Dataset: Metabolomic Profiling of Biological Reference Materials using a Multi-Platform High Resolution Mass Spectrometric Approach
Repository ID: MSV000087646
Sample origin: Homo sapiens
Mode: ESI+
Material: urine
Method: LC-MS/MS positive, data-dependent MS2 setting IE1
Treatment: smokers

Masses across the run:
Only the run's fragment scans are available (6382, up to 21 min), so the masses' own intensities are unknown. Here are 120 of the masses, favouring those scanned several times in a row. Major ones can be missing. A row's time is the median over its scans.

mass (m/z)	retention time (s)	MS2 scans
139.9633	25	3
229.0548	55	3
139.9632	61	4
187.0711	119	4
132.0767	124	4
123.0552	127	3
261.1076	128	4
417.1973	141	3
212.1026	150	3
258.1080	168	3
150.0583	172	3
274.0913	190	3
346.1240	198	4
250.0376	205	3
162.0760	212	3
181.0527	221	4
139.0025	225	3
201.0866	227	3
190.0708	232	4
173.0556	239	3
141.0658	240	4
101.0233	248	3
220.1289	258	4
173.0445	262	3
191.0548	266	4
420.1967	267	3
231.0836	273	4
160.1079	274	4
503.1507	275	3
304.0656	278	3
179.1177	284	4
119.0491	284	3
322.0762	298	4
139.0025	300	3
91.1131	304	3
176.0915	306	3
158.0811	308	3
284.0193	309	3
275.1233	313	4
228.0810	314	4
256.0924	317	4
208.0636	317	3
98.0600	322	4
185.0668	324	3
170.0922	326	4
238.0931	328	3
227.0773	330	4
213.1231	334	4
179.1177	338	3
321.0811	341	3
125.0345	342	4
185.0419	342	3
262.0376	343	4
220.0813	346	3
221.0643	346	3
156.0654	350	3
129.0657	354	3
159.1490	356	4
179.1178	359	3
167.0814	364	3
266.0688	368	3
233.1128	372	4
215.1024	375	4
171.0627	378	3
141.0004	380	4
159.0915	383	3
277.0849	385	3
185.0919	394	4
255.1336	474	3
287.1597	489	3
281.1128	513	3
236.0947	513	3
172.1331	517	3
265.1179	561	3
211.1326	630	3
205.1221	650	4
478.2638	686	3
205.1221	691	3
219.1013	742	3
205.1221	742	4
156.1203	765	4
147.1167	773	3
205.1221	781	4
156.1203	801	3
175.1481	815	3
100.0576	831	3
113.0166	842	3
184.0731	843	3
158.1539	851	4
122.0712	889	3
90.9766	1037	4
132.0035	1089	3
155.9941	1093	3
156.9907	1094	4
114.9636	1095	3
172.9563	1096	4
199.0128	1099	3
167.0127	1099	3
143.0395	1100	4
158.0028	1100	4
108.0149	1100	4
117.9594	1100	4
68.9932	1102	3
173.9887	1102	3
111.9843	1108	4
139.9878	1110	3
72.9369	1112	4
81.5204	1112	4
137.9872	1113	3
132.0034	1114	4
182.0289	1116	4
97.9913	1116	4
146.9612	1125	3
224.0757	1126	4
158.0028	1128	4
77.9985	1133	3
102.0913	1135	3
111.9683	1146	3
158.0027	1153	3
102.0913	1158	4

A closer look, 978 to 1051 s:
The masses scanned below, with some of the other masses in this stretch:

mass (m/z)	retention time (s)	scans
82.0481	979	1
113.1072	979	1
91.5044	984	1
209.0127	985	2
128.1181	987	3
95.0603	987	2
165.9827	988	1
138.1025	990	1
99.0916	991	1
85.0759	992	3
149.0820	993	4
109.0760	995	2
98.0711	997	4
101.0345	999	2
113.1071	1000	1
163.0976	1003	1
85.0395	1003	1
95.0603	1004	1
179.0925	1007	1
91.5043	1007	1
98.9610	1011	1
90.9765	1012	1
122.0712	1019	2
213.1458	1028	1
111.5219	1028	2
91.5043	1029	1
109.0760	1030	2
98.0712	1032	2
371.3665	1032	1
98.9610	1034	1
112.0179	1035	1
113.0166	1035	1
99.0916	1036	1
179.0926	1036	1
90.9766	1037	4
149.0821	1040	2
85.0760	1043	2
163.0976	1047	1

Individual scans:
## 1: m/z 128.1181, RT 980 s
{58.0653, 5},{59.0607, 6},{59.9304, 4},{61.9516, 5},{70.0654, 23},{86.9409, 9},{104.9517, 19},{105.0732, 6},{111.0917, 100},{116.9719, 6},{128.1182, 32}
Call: Ion formula C6H14N3+; adduct and structure open. Estimated probability 1.00.
Fragment ions: 128.1182 = precursor; 111.0917 = C6H11N2+; 70.0654 = C4H8N+; 59.0607 = C2H7N2+; 58.0653 = C3H8N+

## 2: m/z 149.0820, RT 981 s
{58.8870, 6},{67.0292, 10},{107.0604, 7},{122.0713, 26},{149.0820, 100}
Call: Ion C7H9N4+, likely [M+H]+ of C7H8N4; structure open. Estimated probability 0.90.
Fragment ions: 149.0820 = precursor; 122.0713 = C6H8N3+; 107.0604 = C6H7N2+; 67.0292 = C3H3N2+

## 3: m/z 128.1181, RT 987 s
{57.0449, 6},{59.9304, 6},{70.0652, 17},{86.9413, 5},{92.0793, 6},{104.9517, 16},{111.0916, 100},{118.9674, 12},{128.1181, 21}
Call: Ion formula C6H14N3+; adduct and structure open. Estimated probability 1.00.
Fragment ions: 128.1181 = precursor; 111.0916 = C6H11N2+; 70.0652 = C4H8N+; 57.0449 = C2H5N2+

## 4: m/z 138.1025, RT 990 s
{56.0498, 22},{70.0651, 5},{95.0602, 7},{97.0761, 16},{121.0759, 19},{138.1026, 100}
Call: Ion formula C7H12N3+; adduct and structure open. Estimated probability 0.98.
Fragment ions: 138.1026 = precursor; 121.0759 = C7H9N2+; 97.0761 = C5H9N2+; 95.0602 = C5H7N2+; 70.0651 = C4H8N+; 56.0498 = C3H6N+

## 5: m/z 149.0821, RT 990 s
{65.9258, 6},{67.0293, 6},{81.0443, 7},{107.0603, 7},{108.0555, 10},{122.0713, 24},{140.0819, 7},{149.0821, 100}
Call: Ion formula C7H9N4+; adduct and structure open. Estimated probability 1.00.
Fragment ions: 149.0821 = precursor; 122.0713 = C6H8N3+; 108.0555 = C5H6N3+; 107.0603 = C6H7N2+; 81.0443 = C4H5N2+; 67.0293 = C3H3N2+

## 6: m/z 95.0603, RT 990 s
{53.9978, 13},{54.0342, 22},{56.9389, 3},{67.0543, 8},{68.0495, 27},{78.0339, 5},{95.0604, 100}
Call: Ion formula C5H7N2+; adduct and structure open. Estimated probability 1.00.
Fragment ions: 95.0604 = precursor; 78.0339 = C5H4N+; 68.0495 = C4H6N+; 54.0342 = C3H4N+

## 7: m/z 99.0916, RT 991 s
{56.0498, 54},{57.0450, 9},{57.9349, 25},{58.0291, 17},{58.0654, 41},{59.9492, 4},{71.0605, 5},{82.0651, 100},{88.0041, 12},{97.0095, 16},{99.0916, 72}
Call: Ion formula C5H11N2+; adduct and structure open. Estimated probability 1.00.
Fragment ions: 99.0916 = precursor; 82.0651 = C5H8N+; 71.0605 = C3H7N2+; 58.0654 = C3H8N+; 57.0450 = C2H5N2+; 56.0498 = C3H6N+

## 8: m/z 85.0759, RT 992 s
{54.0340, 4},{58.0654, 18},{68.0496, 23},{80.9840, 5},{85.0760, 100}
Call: Ion C4H9N2+, likely [M+H]+ of C4H8N2; structure open. Estimated probability 0.90.
Structure candidates for C4H8N2 [M+H]+, most likely first: 3,3-dimethylazirin-2-amine, CC1(C)N=C1N (8%); 2-amino-2-methylpropanenitrile, CC(C)(N)C#N (5%); 2-(azirin-1-yl)ethanamine, NCCN1C=C1 (in silico) (4%); 2-methylprop-2-enimidamide, C=C(C)C(=N)N (3%); other (80%)
Fragment ions: 85.0760 = precursor; 68.0496 = C4H6N+; 58.0654 = C3H8N+; 54.0340 = C3H4N+

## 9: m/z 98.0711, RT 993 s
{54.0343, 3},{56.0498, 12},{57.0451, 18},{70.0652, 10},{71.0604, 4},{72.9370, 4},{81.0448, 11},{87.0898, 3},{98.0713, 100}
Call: Ion formula C4H8N3+; adduct and structure open. Estimated probability 1.00.
Fragment ions: 98.0713 = precursor; 81.0448 = C4H5N2+; 71.0604 = C3H7N2+; 57.0451 = C2H5N2+; 56.0498 = C3H6N+; 54.0343 = C3H4N+

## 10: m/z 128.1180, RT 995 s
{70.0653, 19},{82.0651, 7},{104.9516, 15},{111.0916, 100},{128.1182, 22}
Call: Ion formula C6H14N3+; adduct and structure open. Estimated probability 1.00.
Fragment ions: 128.1182 = precursor; 111.0916 = C6H11N2+; 82.0651 = C5H8N+; 70.0653 = C4H8N+

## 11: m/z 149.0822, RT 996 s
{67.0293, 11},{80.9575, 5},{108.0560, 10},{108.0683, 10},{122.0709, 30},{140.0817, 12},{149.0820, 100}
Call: Ion formula C7H9N4+; adduct and structure open. Estimated probability 1.00.
Fragment ions: 149.0820 = precursor; 122.0709 = C6H8N3+; 108.0683 = C6H8N2+•; 108.0560 = C5H6N3+; 67.0293 = C3H3N2+

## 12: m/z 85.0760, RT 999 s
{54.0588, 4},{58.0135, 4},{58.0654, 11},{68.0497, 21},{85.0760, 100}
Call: Ion C4H9N2+, likely [M+H]+ of C4H8N2; structure open. Estimated probability 0.90.
Fragment ions: 85.0760 = precursor; 68.0497 = C4H6N+; 58.0654 = C3H8N+

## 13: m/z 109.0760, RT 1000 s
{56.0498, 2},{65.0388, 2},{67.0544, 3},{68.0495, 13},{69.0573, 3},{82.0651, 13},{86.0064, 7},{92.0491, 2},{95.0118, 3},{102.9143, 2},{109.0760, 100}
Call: Ion formula C6H9N2+; adduct and structure open. Estimated probability 1.00.
Fragment ions: 109.0760 = precursor; 92.0491 = C6H6N+; 82.0651 = C5H8N+; 68.0495 = C4H6N+; 67.0544 = C5H7+; 65.0388 = C5H5+; 56.0498 = C3H6N+

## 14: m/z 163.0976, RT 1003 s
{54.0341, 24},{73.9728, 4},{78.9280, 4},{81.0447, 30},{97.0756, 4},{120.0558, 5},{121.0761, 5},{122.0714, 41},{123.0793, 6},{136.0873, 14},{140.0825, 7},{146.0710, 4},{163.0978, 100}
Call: Ion formula C8H11N4+; adduct and structure open. Estimated probability 1.00.
Fragment ions: 163.0978 = precursor; 146.0710 = C8H8N3+; 136.0873 = C7H10N3+; 123.0793 = C6H9N3+•; 122.0714 = C6H8N3+; 121.0761 = C7H9N2+; 120.0558 = C6H6N3+; 97.0756 = C5H9N2+; 81.0447 = C4H5N2+; 54.0341 = C3H4N+

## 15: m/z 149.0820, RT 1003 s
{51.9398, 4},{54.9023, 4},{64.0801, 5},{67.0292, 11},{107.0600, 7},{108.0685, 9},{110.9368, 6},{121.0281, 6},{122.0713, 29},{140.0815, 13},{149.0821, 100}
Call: Ion C7H9N4+, likely [M+H]+ of C7H8N4; structure open. Estimated probability 0.95.
Structure candidates for C7H8N4 [M+H]+, most likely first: 7,8-dihydropyrido[4,3-d]pyrimidin-2-amine, Nc1ncc2c(n1)CCN=C2 (12%); other (88%)
Fragment ions: 149.0821 = precursor; 122.0713 = C6H8N3+; 108.0685 = C6H8N2+•; 107.0600 = C6H7N2+; 67.0292 = C3H3N2+

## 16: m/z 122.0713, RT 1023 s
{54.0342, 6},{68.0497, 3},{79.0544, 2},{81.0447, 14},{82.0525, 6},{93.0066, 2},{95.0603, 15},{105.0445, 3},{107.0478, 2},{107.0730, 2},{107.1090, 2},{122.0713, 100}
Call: Ion formula C6H8N3+; adduct and structure open. Estimated probability 1.00.
Fragment ions: 122.0713 = precursor; 107.0478 = C5H5N3+•; 105.0445 = C6H5N2+; 95.0603 = C5H7N2+; 81.0447 = C4H5N2+; 68.0497 = C4H6N+; 54.0342 = C3H4N+

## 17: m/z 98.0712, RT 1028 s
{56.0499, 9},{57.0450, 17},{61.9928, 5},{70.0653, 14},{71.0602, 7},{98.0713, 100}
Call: Ion formula C4H8N3+; adduct and structure open. Estimated probability 1.00.
Fragment ions: 98.0713 = precursor; 71.0602 = C3H7N2+; 57.0450 = C2H5N2+; 56.0499 = C3H6N+

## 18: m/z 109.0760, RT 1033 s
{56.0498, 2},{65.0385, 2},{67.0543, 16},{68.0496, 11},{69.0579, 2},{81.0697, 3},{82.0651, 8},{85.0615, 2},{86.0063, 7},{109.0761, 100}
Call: Ion formula C6H9N2+; adduct and structure open. Estimated probability 1.00. Likely class: Diazines.
Fragment ions: 109.0761 = precursor; 82.0651 = C5H8N+; 68.0496 = C4H6N+; 67.0543 = C5H7+; 65.0385 = C5H5+; 56.0498 = C3H6N+

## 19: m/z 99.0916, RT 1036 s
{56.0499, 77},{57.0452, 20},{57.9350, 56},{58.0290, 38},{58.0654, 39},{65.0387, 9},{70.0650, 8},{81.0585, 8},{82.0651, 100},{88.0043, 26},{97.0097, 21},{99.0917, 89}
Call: Ion formula C5H11N2+; adduct and structure open. Estimated probability 1.00.
Fragment ions: 99.0917 = precursor; 82.0651 = C5H8N+; 70.0650 = C4H8N+; 58.0654 = C3H8N+; 57.0452 = C2H5N2+; 56.0499 = C3H6N+

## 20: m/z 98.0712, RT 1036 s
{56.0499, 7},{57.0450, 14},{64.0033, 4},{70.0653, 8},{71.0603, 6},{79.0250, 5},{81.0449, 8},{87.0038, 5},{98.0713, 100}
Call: Ion formula C4H8N3+; adduct and structure open. Estimated probability 1.00.
Fragment ions: 98.0713 = precursor; 81.0449 = C4H5N2+; 71.0603 = C3H7N2+; 57.0450 = C2H5N2+; 56.0499 = C3H6N+

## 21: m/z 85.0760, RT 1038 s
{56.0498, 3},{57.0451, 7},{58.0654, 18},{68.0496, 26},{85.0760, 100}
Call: Ion formula C4H9N2+; adduct and structure open. Estimated probability 1.00.
Structure candidates for C4H8N2 [M+H]+, most likely first: 4-aminobutanenitrile, N#CCCCN (22%); 3,4-dihydro-2H-pyrrol-5-amine, NC1=NCCC1 (4%); other (74%)
Fragment ions: 85.0760 = precursor; 68.0496 = C4H6N+; 58.0654 = C3H8N+; 57.0451 = C2H5N2+; 56.0498 = C3H6N+

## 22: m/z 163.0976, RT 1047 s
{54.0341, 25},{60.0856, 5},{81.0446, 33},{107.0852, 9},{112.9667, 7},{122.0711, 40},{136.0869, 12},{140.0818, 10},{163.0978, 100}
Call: Ion formula C8H11N4+; adduct and structure open. Estimated probability 1.00.
Fragment ions: 163.0978 = precursor; 136.0869 = C7H10N3+; 122.0711 = C6H8N3+; 81.0446 = C4H5N2+; 54.0341 = C3H4N+

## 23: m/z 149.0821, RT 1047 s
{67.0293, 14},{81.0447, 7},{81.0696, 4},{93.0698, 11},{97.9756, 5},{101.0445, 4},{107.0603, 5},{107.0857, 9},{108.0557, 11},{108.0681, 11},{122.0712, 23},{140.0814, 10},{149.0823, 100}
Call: Ion formula C7H9N4+; adduct and structure open. Estimated probability 1.00.
Fragment ions: 149.0823 = precursor; 122.0712 = C6H8N3+; 108.0681 = C6H8N2+•; 108.0557 = C5H6N3+; 107.0603 = C6H7N2+; 81.0447 = C4H5N2+; 67.0293 = C3H3N2+

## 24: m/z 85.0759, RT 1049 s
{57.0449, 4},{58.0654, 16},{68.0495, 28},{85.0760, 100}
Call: Ion formula C4H9N2+; adduct and structure open. Estimated probability 1.00.
Structure candidates for C4H8N2 [M+H]+, most likely first: 4-aminobutanenitrile, N#CCCCN (23%); 3,4-dihydro-2H-pyrrol-5-amine, NC1=NCCC1 (4%); other (73%)
Fragment ions: 85.0760 = precursor; 68.0495 = C4H6N+; 58.0654 = C3H8N+; 57.0449 = C2H5N2+

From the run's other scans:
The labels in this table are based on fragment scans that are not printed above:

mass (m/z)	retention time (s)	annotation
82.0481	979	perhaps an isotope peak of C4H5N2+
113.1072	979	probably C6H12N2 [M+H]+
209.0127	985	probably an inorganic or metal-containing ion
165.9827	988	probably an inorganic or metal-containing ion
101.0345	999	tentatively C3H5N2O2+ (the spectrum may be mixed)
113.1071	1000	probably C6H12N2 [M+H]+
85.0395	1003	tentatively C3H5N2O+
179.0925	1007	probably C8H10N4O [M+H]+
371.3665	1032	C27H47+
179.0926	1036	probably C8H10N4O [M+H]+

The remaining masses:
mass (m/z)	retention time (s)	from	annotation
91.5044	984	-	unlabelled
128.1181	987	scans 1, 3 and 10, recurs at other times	C6H14N3+ (perhaps background, or a peak's tail)
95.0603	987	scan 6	C5H7N2+
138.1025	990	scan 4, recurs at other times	C7H12N3+ (perhaps background, or a peak's tail)
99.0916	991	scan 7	C5H11N2+
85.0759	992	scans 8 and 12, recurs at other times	probably C4H8N2 [M+H]+ (perhaps background, or a peak's tail)
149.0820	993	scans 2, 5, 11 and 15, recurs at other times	probably C7H8N4 [M+H]+ (perhaps background, or a peak's tail)
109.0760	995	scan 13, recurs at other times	C6H9N2+ (perhaps background, or a peak's tail)
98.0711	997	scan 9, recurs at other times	C4H8N3+ (perhaps background, or a peak's tail)
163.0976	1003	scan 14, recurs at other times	C8H11N4+ (perhaps background, or a peak's tail)
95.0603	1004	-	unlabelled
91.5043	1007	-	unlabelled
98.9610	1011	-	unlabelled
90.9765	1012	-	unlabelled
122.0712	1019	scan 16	C6H8N3+
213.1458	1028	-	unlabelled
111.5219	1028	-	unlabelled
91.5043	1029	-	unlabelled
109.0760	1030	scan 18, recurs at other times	C6H9N2+ (perhaps background, or a peak's tail)
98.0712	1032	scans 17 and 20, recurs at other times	C4H8N3+ (perhaps background, or a peak's tail)
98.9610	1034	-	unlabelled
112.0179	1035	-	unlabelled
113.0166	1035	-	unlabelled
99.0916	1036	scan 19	C5H11N2+
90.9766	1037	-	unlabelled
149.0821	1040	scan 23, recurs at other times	C7H9N4+ (perhaps background, or a peak's tail)
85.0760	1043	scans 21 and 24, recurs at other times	C4H9N2+ (perhaps background, or a peak's tail)
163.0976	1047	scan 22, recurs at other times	C8H11N4+ (perhaps background, or a peak's tail)